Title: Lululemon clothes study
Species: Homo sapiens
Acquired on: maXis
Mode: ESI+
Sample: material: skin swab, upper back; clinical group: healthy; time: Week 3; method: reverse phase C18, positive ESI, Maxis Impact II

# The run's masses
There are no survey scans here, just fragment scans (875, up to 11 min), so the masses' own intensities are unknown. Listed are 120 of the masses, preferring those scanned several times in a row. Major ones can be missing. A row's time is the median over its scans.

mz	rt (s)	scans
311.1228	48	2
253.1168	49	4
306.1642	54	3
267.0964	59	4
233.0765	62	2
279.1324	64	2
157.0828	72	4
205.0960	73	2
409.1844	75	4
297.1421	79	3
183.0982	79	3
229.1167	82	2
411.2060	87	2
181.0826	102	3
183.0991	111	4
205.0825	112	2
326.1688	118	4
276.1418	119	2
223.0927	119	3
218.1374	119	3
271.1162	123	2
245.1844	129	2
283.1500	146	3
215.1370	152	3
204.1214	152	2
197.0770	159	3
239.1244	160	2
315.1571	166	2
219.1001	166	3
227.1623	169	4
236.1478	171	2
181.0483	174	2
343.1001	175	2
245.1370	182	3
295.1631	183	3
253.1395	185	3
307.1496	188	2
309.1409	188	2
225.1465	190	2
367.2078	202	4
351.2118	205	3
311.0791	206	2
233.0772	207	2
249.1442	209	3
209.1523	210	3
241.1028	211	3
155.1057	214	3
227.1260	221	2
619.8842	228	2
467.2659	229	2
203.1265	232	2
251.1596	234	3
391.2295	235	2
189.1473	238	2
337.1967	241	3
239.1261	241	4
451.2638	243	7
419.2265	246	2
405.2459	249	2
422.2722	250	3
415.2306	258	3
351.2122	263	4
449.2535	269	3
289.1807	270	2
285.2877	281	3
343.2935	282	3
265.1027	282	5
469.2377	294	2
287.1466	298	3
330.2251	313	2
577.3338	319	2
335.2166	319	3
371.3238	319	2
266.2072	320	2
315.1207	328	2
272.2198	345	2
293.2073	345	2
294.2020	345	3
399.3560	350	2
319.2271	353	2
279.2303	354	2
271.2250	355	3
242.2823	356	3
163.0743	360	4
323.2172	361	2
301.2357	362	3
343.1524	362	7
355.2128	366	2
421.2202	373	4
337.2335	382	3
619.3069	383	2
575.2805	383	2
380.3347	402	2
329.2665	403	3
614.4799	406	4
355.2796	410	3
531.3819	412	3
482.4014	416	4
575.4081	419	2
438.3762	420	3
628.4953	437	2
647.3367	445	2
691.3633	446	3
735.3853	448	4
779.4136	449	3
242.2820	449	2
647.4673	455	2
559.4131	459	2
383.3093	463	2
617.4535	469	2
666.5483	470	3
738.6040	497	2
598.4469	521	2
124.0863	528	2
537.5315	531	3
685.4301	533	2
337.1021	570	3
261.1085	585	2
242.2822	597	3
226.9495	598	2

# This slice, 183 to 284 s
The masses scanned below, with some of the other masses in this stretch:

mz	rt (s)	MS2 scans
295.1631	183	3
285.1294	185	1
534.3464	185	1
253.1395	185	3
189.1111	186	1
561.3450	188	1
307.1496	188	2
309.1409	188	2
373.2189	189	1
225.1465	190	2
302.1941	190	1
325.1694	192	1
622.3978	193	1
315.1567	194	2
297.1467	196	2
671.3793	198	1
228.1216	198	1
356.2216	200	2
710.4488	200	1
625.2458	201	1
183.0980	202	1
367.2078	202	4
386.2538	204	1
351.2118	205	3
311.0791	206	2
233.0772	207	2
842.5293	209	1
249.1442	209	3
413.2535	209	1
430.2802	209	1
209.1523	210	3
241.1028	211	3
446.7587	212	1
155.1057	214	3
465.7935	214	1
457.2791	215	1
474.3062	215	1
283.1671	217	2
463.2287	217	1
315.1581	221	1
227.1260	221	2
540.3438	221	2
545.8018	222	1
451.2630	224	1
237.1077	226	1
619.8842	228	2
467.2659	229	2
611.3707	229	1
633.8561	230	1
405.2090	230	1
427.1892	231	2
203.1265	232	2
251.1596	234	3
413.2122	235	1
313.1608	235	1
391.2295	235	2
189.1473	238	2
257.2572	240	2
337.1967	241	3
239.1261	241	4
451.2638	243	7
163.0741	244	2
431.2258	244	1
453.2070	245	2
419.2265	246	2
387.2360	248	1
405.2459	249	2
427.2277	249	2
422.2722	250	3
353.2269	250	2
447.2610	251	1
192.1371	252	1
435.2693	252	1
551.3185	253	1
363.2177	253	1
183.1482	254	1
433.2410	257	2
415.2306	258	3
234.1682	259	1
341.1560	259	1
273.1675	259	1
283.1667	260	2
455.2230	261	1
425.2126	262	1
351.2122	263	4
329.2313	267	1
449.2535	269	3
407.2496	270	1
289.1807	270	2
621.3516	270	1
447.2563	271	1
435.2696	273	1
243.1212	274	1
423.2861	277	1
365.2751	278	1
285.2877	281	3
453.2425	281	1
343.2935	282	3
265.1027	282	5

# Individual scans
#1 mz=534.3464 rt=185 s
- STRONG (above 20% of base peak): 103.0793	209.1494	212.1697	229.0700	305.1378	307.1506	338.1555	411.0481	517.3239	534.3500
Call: Ion formula C23H52NO12+; adduct and structure open. A better scan would help confirm this. Much of the strong signal is not assigned to this ion.

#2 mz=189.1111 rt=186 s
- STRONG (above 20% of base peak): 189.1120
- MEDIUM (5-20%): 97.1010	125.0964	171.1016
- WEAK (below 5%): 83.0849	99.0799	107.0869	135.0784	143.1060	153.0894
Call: C9H16O4, seen as [M+H]+. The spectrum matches Azelaic acid, O=C(O)CCCCCCCC(=O)O (MSI level 2).
Peak assignments:
  m/z 189.1120 C9H17O4+ (precursor)
  m/z 171.1016 C9H15O3+ loss of H2O
  m/z 153.0894 C9H13O2+ loss of 2 H2O
  m/z 143.1060 C8H15O2+ loss of CH2O2
  m/z 125.0964 C8H13O+ loss of CH2O2 + H2O
  m/z 107.0869 C8H11+
  m/z 97.1010 C7H13+ loss of C2H4O4
  m/z 83.0849 C6H11+

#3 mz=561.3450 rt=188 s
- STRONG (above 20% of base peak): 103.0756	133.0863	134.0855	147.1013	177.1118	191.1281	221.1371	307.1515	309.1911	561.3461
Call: C25H53O13+; most likely C25H52O13 as [M+H]+. No structure assigned.
Peak assignments:
  m/z 561.3461 C25H53O13+ (precursor)
  m/z 309.1911 C14H29O7+
  m/z 221.1371 C10H21O5+
  m/z 191.1281 C9H19O4+
  m/z 177.1118 C8H17O4+
  m/z 147.1013 C7H15O3+
  m/z 133.0863 C6H13O3+
  m/z 103.0756 C5H11O2+

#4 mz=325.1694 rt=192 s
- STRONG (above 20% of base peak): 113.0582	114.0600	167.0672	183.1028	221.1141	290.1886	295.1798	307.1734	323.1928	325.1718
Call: Best ion formula, uncertain: C14H26N2NaO5+. This ion alone may not settle the call.
Peak assignments:
  m/z 325.1718 C14H26N2NaO5+ (precursor)
  m/z 183.1028 C10H15O3+

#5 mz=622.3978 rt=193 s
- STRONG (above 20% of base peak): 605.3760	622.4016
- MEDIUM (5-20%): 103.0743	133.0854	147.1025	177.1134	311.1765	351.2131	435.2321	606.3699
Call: Best ion formula, uncertain: C27H60NO14+. A better scan would help confirm this.
Peak assignments:
  m/z 622.4016 C27H60NO14+ (precursor)
  m/z 606.3699 C26H56NO14+ loss of CH4
  m/z 605.3760 C27H57O14+ loss of NH3
  m/z 311.1765 C24H23+
  m/z 177.1134 C8H17O4+
  m/z 147.1025 C7H15O3+
  m/z 133.0854 C6H13O3+
  m/z 103.0743 C5H11O2+

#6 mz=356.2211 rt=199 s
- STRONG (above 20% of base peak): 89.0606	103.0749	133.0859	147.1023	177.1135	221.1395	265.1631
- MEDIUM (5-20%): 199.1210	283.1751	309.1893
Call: Low-mass fragments fit 89.0606 C4H9O2+. Often a marker: 89.0606 (polyethylene glycol unit); isomers are possible.

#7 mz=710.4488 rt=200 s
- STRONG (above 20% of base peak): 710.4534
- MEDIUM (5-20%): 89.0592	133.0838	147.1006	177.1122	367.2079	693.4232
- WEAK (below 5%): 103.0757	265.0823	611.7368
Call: Best ion formula, uncertain: C31H68NO16+. A better scan would help confirm this.
Peak assignments:
  m/z 710.4534 C31H68NO16+ (precursor)
  m/z 693.4232 C31H65O16+ loss of NH3
  m/z 177.1122 C8H17O4+
  m/z 147.1006 C7H15O3+
  m/z 103.0757 C5H11O2+
  m/z 89.0592 C4H9O2+

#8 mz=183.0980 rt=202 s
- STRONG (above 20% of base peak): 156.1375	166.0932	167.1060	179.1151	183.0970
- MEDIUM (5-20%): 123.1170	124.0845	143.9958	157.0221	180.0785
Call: Unknown.

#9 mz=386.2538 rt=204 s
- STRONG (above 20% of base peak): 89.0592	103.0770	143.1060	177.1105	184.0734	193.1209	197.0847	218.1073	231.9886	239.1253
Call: Low-mass fragments fit 103.0770 C5H11O2+, 89.0592 C4H9O2+. Often a marker: 89.0592 (polyethylene glycol unit); isomers are possible.

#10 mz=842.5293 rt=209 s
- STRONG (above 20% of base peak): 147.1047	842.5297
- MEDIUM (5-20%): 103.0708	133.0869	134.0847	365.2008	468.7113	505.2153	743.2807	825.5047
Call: Best ion formula, uncertain: C37H80NO19+. A better scan would help confirm this.

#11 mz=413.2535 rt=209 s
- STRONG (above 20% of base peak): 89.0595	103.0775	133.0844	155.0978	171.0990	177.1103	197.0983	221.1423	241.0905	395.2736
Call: Low-mass fragments fit 89.0595 C4H9O2+. Often a marker: 89.0595 (polyethylene glycol unit); isomers are possible.

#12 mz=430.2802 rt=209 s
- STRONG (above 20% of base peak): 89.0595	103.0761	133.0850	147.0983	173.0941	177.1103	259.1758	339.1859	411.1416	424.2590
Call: Low-mass fragments fit 89.0595 C4H9O2+. Often a marker: 89.0595 (polyethylene glycol unit); isomers are possible.

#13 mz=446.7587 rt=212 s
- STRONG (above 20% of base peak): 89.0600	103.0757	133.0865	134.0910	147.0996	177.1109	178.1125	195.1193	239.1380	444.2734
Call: Low-mass fragments fit 89.0600 C4H9O2+. Often a marker: 89.0600 (polyethylene glycol unit); isomers are possible.

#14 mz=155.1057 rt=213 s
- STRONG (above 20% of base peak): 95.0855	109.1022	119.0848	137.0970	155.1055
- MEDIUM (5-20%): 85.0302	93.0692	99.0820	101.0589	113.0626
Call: Ion formula C9H15O2+; adduct and structure open. Likely class: Lactones.
Peak assignments:
  m/z 155.1055 C9H15O2+ (precursor)
  m/z 137.0970 C9H13O+ loss of H2O
  m/z 119.0848 C9H11+ loss of 2 H2O
  m/z 109.1022 C8H13+ loss of CH2O2
  m/z 101.0589 C5H9O2+ loss of C4H6
  m/z 99.0820 C6H11O+ loss of C3H4O
  m/z 95.0855 C7H11+ loss of C2H4O2
  m/z 93.0692 C7H9+ loss of C2H6O2
  m/z 85.0302 C4H5O2+ loss of C5H10

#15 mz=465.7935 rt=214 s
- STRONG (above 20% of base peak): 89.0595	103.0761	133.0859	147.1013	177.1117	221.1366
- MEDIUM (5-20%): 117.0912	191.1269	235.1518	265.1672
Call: Low-mass fragments fit 89.0595 C4H9O2+. Often a marker: 89.0595 (polyethylene glycol unit); isomers are possible.

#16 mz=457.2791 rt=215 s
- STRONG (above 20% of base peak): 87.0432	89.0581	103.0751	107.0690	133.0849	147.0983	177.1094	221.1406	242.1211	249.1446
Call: Low-mass fragments fit 107.0690 C4H11O3+, 89.0581 C4H9O2+, 87.0432 C4H7O2+. Often a marker: 89.0581 (polyethylene glycol unit); isomers are possible.

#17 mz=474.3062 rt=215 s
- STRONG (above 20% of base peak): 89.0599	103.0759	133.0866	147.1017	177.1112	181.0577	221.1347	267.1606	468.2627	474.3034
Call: Low-mass fragments fit 89.0599 C4H9O2+. Often a marker: 89.0599 (polyethylene glycol unit); isomers are possible.

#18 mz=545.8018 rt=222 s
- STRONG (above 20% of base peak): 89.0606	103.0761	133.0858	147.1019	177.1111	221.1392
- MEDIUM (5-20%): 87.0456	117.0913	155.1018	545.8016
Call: Low-mass fragments fit 89.0606 C4H9O2+, 87.0456 C4H7O2+. Often a marker: 89.0606 (polyethylene glycol unit); isomers are possible.

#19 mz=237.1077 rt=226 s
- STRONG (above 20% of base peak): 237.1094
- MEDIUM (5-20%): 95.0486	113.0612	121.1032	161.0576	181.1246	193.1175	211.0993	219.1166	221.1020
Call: Ion formula C11H18NaO4+; adduct and structure open. This ion alone may not settle the call.
Peak assignments:
  m/z 237.1094 C11H18NaO4+ (precursor)
  m/z 161.0576 C8H10NaO2+ loss of C3H8O2
  m/z 121.1032 C9H13+
  m/z 113.0612 C6H9O2+

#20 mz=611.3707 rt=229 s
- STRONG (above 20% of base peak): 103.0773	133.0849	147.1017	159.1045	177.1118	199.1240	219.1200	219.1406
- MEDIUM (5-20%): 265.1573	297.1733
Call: Low-mass fragments fit 103.0773 C5H11O2+.

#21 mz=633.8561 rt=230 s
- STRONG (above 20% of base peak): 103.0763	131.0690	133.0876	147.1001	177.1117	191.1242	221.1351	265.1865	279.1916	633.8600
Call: Unknown.

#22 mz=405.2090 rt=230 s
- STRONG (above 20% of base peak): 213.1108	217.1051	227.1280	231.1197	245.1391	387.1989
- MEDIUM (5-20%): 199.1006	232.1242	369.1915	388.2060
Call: Mass differences fit H2O to 387.1989, 2 H2O to 369.1915. Candidate ion formulas, none certain: C21H27F2N4O2+, score 0.84. The first would be C21H26F2N4O2 as [M+H]+. Under C21H27F2N4O2+: peaks explained: 387.1989 C21H25F2N4O+, 369.1915 C21H23F2N4+, 217.1051 C11H15F2O2+, 213.1108 C12H15F2O+.

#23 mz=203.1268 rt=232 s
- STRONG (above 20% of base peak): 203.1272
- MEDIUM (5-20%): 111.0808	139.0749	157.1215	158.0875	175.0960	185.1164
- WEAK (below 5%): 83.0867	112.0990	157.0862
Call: C10H19O4+; most likely C10H18O4 as [M+H]+. No structure assigned.
Peak assignments:
  m/z 203.1272 C10H19O4+ (precursor)
  m/z 185.1164 C10H17O3+ loss of H2O
  m/z 175.0960 C8H15O4+ loss of C2H4
  m/z 157.1215 C9H17O2+ loss of CH2O2
  m/z 157.0862 C8H13O3+ loss of C2H6O
  m/z 139.0749 C8H11O2+
  m/z 111.0808 C7H11O+ loss of C3H8O3
  m/z 83.0867 C6H11+
Possible structures for C10H18O4 [M+H]+ (probability):
  15% 8-ethoxy-8-oxooctanoic acid, CCOC(=O)CCCCCCC(=O)O
  85% none of these

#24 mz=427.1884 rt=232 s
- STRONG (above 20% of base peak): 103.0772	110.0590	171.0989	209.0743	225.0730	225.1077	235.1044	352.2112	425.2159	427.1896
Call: Low-mass fragments fit 103.0772 C5H11O2+.

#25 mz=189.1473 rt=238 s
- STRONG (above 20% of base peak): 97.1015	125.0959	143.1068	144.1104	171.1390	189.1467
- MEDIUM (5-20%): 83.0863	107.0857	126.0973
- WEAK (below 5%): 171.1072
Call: C10H21O3+; most likely C10H20O3 as [M+H]+. No structure assigned.
Peak assignments:
  m/z 189.1467 C10H21O3+ (precursor)
  m/z 171.1390 C10H19O2+ loss of H2O
  m/z 143.1068 C8H15O2+ loss of C2H6O
  m/z 125.0959 C8H13O+
  m/z 107.0857 C8H11+
  m/z 97.1015 C7H13+ loss of C3H8O3
  m/z 83.0863 C6H11+
Possible structures for C10H20O3 [M+H]+ (probability):
  44% ethyl 8-hydroxyoctanoate, CCOC(=O)CCCCCCCO
  3% r-ethyl-3-hydroxyoctanoate, CCCCCC(O)CC(=O)OCC
  53% none of these

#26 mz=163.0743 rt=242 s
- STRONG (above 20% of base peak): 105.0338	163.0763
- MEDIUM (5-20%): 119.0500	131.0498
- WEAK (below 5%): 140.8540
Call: C10H11O2+; most likely C10H10O2 as [M+H]+. No structure assigned.
Peak assignments:
  m/z 163.0763 C10H11O2+ (precursor)
  m/z 131.0498 C9H7O+ loss of CH4O
  m/z 119.0500 C8H7O+ loss of C2H4O
  m/z 105.0338 C7H5O+ loss of C3H6O
Possible structures for C10H10O2 [M+H]+ (probability):
  28% Benzoylacetone, CC(=O)CC(=O)c1ccccc1
  6% Allyl benzoate, C=CCOC(=O)c1ccccc1
  66% none of these

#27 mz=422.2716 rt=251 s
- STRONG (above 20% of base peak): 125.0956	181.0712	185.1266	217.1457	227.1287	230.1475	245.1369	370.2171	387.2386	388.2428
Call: Best ion formula, uncertain: C21H38F2NO5+. A better scan would help confirm this.
Peak assignments:
  m/z 387.2386 C21H33F2O4+ loss of H2O + NH3
  m/z 370.2171 C20H30F2NO3+
  m/z 125.0956 C8H13O+

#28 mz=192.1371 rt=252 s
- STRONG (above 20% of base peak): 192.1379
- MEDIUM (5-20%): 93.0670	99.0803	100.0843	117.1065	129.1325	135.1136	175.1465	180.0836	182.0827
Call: Ion formula C12H18NO+; adduct and structure open. A better scan would help confirm this. Much of the strong signal is not assigned to this ion.

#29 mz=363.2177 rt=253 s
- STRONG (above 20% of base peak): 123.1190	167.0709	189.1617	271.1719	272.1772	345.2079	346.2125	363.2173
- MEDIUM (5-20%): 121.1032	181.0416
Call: Best ion formula, uncertain: C21H31O5+.

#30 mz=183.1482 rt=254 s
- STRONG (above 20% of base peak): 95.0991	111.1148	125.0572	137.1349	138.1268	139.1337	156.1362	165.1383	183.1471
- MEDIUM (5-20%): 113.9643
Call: Mass differences fit H2O to 165.1383, HCN to 156.1362, CH3NO to 138.1268.

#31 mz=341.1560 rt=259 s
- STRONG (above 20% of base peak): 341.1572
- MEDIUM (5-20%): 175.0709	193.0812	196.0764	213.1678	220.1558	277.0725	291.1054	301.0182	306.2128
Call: No confident match or formula.

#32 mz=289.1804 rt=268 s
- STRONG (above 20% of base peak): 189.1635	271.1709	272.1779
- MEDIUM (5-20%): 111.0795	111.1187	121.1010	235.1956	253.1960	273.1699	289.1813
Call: Best ion formula, uncertain: C18H25O3+.
Peak assignments:
  m/z 289.1813 C18H25O3+ (precursor)
  m/z 271.1709 C18H23O2+ loss of H2O
  m/z 189.1635 C14H21+
  m/z 121.1010 C9H13+
  m/z 111.1187 C8H15+
  m/z 111.0795 C7H11O+

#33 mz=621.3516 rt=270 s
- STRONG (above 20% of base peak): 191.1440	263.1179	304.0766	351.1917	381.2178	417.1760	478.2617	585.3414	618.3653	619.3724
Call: Unknown.

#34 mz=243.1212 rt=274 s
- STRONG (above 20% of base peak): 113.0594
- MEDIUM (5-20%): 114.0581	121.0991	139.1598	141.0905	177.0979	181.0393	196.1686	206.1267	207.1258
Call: Best ion formula, uncertain: C12H19O5+. This ion alone may not settle the call.
Peak assignments:
  m/z 141.0905 C8H13O2+
  m/z 113.0594 C6H9O2+

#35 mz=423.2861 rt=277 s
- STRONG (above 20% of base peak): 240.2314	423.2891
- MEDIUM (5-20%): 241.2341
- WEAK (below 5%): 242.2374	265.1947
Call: [M+H]+ of C20H42N2O5S; probably CCCCCCCCCCCC(=O)NCCC[N+](C)(C)CC(O)CS(=O)(=O)[O-] or a near isomer.
Peak assignments:
  m/z 423.2891 C20H43N2O5S+ (precursor)
  m/z 240.2314 C15H30NO+

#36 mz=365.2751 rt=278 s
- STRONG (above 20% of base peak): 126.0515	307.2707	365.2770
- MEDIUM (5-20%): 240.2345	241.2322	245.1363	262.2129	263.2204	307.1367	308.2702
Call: Lauramidopropyl betaine, CCCCCCCCCCCC(=O)NCCC[N+](C)(C)CC(=O)[O-] or a close isomer (C19H38N2O3, [M+Na]+). A better scan would help confirm this.
Peak assignments:
  m/z 365.2770 C19H38N2NaO3+ (precursor)
  m/z 307.2707 C17H36N2NaO+ loss of C2H2O2
  m/z 262.2129 C15H29NNaO+
  m/z 240.2345 C15H30NO+
  m/z 126.0515 C4H9NNaO2+

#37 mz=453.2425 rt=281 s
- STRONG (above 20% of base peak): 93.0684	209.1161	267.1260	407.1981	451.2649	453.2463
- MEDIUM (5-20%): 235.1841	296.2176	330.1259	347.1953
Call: Mass differences fit C2H6O to 407.1981.

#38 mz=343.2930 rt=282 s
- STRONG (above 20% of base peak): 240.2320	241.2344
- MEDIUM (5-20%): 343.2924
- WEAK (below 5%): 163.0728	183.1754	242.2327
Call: Elutes with scan 36, and the two masses fit one molecule, C19H38N2O3, as [M+Na]+ there and [M+H]+ here. That would make the ion C19H39N2O3+.
Peak assignments:
  m/z 343.2924 C19H39N2O3+ (precursor)
  m/z 240.2320 C15H30NO+

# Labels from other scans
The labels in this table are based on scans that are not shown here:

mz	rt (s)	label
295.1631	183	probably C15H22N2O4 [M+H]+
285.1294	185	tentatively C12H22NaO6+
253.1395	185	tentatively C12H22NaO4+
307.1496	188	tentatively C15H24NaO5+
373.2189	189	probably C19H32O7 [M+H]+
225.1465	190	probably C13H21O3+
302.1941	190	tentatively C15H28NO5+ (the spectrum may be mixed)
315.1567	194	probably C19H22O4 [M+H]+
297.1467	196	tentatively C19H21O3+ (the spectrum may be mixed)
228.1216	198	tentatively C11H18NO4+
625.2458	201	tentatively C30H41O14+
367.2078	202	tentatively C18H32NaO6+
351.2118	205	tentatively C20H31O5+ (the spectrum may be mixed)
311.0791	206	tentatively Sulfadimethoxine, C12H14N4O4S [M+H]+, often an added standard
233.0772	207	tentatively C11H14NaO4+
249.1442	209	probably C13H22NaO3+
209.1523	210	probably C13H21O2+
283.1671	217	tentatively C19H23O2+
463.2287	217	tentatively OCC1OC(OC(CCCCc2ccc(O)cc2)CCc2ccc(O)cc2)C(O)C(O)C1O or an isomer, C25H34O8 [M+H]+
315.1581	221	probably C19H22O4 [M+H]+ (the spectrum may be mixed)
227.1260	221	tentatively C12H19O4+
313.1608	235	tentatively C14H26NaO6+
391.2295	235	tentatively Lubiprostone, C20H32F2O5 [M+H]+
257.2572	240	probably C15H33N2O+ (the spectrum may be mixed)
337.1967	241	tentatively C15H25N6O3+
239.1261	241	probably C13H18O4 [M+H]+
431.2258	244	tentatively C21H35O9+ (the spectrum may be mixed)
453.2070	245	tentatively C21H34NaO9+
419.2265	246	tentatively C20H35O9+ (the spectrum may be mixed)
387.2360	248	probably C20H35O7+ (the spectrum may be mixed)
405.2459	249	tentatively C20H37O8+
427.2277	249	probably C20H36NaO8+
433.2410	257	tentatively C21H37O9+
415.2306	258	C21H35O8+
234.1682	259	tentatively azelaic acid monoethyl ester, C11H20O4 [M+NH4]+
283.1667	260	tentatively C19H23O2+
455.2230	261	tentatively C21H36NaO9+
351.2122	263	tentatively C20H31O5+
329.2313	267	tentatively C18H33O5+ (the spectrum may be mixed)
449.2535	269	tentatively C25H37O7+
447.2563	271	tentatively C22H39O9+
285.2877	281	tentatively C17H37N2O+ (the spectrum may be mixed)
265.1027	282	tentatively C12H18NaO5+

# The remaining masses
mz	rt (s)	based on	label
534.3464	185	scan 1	probably C23H52NO12+ (the spectrum may be mixed)
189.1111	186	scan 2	putatively Azelaic acid, C9H16O4 [M+H]+
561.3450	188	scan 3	probably C25H52O13 [M+H]+
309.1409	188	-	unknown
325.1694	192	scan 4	tentatively C14H26N2NaO5+
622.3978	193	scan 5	tentatively C27H60NO14+
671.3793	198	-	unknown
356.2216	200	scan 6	unknown
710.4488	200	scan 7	tentatively C31H68NO16+
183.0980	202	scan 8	unknown
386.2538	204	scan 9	unknown
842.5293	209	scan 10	tentatively C37H80NO19+
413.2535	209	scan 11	unknown
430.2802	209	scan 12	unknown
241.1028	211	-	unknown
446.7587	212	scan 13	unknown
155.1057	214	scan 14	C9H15O2+
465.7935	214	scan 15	unknown
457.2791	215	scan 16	unknown
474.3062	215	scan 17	unknown
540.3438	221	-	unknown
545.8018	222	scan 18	unknown
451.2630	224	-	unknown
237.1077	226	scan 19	probably C11H18NaO4+
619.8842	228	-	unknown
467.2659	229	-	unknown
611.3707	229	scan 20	unknown
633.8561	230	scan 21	unknown
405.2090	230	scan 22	unknown
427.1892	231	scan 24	unknown
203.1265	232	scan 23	probably C10H18O4 [M+H]+
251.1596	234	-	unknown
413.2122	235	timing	probably [M+Na]+ of the molecule that gives 391.2295 (tentatively Lubiprostone)
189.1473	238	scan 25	probably C10H20O3 [M+H]+
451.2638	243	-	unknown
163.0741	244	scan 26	probably C10H10O2 [M+H]+
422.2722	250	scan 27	tentatively C21H38F2NO5+
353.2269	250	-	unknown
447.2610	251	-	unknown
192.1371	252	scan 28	probably C12H18NO+ (the spectrum may be mixed)
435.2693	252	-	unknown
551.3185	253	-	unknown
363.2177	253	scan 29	tentatively C21H31O5+
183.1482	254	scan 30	unknown
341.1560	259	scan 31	unknown
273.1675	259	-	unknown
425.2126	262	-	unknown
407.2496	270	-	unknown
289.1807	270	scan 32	tentatively C18H25O3+
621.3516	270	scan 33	unknown
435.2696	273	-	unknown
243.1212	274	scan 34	tentatively C12H19O5+
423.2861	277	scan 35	likely CCCCCCCCCCCC(=O)NCCC[N+](C)(C)CC(O)CS(=O)(=O)[O-] or an isomer, C20H42N2O5S [M+H]+, usually a lab contaminant
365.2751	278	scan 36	likely Lauramidopropyl betaine or an isomer, C19H38N2O3 [M+Na]+, usually a lab contaminant
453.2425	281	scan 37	unknown
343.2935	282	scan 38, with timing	probably [M+H]+ of the molecule that gives 365.2751 (likely Lauramidopropyl betaine or an isomer), usually a lab contaminant

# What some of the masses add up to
- At 235 s, 2 masses probably come from one molecule, tentatively Lubiprostone (C20H32F2O5): 391.2295 [M+H]+ and 413.2122 [M+Na]+.
- At 278 s, 2 masses probably come from one molecule, likely Lauramidopropyl betaine or an isomer (C19H38N2O3), usually a lab contaminant: 365.2751 [M+Na]+ and 343.2935 [M+H]+.